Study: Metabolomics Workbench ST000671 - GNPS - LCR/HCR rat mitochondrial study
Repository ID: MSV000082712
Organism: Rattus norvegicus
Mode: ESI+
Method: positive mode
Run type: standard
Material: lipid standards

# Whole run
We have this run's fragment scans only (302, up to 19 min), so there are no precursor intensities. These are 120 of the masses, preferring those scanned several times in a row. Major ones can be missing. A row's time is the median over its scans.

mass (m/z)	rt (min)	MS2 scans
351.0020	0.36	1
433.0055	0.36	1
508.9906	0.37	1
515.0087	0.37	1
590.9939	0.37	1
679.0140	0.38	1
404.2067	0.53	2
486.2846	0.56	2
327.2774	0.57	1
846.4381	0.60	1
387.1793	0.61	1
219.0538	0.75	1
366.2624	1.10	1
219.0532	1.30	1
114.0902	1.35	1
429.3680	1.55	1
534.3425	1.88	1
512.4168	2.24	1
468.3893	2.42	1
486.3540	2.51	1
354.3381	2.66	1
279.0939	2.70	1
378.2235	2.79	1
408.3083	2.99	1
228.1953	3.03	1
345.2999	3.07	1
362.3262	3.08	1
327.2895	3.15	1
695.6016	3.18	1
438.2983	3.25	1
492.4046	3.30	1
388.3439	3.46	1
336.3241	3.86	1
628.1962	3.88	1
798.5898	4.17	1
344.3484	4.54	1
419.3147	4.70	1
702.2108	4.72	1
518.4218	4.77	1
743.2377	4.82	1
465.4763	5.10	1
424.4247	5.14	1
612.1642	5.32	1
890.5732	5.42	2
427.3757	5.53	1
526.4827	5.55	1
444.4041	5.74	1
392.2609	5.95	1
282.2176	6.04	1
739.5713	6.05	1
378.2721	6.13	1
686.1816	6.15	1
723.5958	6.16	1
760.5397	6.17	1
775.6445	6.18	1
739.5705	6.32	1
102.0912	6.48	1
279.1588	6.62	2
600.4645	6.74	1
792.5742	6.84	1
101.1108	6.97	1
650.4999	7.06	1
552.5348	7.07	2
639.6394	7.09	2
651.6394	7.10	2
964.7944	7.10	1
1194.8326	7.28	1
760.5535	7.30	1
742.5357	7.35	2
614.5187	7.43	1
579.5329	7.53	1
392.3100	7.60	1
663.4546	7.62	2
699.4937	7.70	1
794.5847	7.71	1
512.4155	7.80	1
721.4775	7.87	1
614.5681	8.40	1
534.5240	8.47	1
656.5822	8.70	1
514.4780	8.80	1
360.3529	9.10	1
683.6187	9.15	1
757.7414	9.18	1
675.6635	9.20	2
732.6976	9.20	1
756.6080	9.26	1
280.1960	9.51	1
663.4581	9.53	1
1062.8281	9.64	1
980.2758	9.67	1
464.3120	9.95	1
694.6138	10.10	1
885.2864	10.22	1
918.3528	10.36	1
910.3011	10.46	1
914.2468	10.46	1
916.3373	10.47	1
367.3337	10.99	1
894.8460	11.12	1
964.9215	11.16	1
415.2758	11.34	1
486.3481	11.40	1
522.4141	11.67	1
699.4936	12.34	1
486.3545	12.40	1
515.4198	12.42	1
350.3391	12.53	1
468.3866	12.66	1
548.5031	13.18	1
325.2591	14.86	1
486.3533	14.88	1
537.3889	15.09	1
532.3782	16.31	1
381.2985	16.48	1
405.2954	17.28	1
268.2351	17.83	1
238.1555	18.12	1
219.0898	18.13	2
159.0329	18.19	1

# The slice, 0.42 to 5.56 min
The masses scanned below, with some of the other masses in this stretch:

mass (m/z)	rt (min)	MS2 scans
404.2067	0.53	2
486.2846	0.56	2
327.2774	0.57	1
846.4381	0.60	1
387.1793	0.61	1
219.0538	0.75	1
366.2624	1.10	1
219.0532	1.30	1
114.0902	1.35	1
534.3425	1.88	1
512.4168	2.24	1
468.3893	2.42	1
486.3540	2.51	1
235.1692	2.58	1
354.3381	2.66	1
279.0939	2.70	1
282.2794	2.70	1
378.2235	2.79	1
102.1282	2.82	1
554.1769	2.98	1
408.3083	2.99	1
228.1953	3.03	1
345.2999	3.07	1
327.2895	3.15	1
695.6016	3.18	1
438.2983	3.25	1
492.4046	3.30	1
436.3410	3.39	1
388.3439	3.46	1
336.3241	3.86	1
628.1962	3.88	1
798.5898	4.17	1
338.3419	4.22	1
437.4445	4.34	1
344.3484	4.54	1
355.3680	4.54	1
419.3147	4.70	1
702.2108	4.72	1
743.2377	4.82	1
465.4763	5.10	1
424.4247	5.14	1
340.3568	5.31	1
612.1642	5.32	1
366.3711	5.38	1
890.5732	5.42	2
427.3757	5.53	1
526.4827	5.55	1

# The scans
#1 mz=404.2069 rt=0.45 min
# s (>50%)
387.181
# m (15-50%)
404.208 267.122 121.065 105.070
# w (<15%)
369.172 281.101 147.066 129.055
Ion C22H30NO6+, likely [M+NH4]+ of C22H26O6; structure open. Estimated probability 0.99.
Assigned peaks:
- 105.070 C8H9+
- 121.065 C8H9O+
- 147.066 C6H11O4+
- 267.122 C14H19O5+ (loss of C8H11NO)
- 281.101 C14H17O6+ (loss of C8H13N)
- 387.181 C22H27O6+ (loss of NH3)
- 404.208 precursor
Ranked candidates for C22H26O6 [M+NH4]+:
- Cc1ccc(C2OC3COC(c4ccc(C)cc4)OC3C(C(O)CO)O2)cc1 0.47
- Cc1cccc(C2OC3COC(c4cccc(C)c4)OC3C(C(O)CO)O2)c1 0.06
- Cc1ccccc1C1OC2COC(c3ccccc3C)OC2C(C(O)CO)O1 0.05
- Cc1ccc(C2OCC(C3OC(c4ccc(C)cc4)OC3C(O)CO)O2)cc1 0.04
- not listed 0.38

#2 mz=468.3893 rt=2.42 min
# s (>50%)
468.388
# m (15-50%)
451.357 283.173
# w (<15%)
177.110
Ion formula probably C24H54NO7+. This scan alone may not settle the call.

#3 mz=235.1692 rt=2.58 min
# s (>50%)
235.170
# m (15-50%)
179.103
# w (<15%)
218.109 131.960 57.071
Ion C15H23O2+, likely [M+H]+ of C15H22O2; structure open.

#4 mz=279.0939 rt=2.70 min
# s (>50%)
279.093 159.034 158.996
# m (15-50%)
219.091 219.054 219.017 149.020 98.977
Reads as metal adduct ion. Estimated probability 0.62.

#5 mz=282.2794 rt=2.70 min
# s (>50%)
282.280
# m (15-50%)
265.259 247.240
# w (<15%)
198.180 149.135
Ion formula probably C18H36NO+. This scan alone may not settle the call.

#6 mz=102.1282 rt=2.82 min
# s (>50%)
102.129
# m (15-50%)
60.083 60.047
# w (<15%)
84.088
Ion formula probably C6H16N+. This scan alone may not settle the call.

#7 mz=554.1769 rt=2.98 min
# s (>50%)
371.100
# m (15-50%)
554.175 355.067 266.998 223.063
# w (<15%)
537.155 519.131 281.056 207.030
Reads as siloxane background ion. Estimated probability 0.95.

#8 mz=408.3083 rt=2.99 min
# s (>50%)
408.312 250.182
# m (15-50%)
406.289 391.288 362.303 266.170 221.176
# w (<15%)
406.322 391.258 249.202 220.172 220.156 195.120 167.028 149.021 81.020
Composition C24H42NO4+; not identified further. This scan alone may not settle the call.

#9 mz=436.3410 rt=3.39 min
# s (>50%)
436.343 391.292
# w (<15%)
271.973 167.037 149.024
Ion formula probably C26H46NO4+.

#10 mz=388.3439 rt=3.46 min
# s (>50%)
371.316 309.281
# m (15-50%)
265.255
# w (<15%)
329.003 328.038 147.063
Formula candidates: C22H46NO4+, score 0.57. If C22H46NO4+: peaks explained: 371.316 C22H43O4+, 309.281 C20H37O2+.

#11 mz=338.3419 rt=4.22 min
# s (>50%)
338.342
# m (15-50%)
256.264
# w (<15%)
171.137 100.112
Composition C22H44NO+; not identified further. Estimated probability 0.98. Likely class: Fatty Acyls.
Assigned peaks:
- 100.112 C6H14N+
- 256.264 C16H34NO+ (loss of C6H10)
- 338.342 precursor
Ranked candidates for C22H43NO [M+H]+:
- N-cyclohexylhexadecanamide, CCCCCCCCCCCCCCCC(=O)NC1CCCCC1 0.36
- not listed 0.64

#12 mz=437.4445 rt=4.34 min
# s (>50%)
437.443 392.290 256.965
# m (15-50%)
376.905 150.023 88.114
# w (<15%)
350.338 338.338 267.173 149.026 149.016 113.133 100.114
Ion formula probably C28H57N2O+. This scan alone may not settle the call.

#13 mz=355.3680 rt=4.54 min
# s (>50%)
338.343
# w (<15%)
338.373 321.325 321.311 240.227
Composition C22H47N2O+; not identified further. Estimated probability 0.98.
Assigned peaks:
- 338.343 C22H44NO+ (loss of NH3)

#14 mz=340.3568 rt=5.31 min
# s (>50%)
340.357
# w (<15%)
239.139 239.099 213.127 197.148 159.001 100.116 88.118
Ion formula probably C22H46NO+. This scan alone may not settle the call.

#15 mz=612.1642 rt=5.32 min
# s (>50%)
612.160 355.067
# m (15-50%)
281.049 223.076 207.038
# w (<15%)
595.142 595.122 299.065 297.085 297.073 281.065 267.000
Formula candidates: C29H30N3O10S+, score 0.09.

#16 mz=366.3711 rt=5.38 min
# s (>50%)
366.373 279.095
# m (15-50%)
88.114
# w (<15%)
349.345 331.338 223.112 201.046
Ion formula probably C24H48NO+.

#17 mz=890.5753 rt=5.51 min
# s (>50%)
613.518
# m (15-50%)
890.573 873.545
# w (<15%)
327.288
Ion C46H85NO13P+, likely [M+NH4]+ of C46H81O13P; structure open. Estimated probability 0.99. Likely class: Glycerophospholipids.
Assigned peaks:
- 327.288 C20H39O3+
- 613.518 C40H69O4+
- 873.545 C46H82O13P+ (loss of NH3)
- 890.573 precursor

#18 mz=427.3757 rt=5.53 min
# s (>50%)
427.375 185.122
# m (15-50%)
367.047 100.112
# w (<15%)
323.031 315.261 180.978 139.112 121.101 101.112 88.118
Ion formula probably C26H51O4+. This scan alone may not settle the call.

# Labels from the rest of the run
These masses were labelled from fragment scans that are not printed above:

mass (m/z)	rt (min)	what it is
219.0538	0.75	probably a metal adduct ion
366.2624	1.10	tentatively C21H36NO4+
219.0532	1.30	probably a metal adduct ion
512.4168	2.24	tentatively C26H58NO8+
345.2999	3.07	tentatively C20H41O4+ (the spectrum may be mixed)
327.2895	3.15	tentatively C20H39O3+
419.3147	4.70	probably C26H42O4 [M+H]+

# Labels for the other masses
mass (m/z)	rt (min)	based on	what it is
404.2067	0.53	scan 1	probably C22H26O6 [M+NH4]+
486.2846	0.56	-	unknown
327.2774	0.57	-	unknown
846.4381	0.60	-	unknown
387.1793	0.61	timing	probably [M+H]+ of the molecule that gives 404.2067 (C22H26O6)
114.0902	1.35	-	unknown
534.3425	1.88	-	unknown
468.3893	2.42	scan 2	tentatively C24H54NO7+
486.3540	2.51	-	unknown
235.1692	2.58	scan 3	probably C15H22O2 [M+H]+
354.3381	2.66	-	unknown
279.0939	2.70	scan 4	probably a metal adduct ion
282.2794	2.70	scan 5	tentatively C18H36NO+
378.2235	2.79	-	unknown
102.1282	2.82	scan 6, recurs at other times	tentatively C6H16N+ (perhaps background, or a peak's tail)
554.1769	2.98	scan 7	probably a siloxane background ion
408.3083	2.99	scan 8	probably C24H42NO4+
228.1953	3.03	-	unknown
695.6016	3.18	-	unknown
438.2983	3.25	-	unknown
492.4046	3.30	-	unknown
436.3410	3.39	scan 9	tentatively C26H46NO4+
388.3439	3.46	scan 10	unknown
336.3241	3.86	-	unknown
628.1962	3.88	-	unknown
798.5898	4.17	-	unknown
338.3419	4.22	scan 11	C22H44NO+
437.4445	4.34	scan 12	tentatively C28H57N2O+
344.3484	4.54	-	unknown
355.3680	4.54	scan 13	C22H47N2O+
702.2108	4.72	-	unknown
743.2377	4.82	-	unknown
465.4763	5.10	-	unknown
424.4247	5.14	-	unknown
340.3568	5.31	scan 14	tentatively C22H46NO+
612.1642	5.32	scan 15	unknown
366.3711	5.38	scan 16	tentatively C24H48NO+
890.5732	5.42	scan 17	probably C46H81O13P [M+NH4]+
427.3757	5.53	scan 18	tentatively C26H51O4+
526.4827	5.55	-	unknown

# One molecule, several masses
- At 0.53 min, 2 masses probably come from one molecule, C22H26O6: 404.2067 [M+NH4]+ and 387.1793 [M+H]+.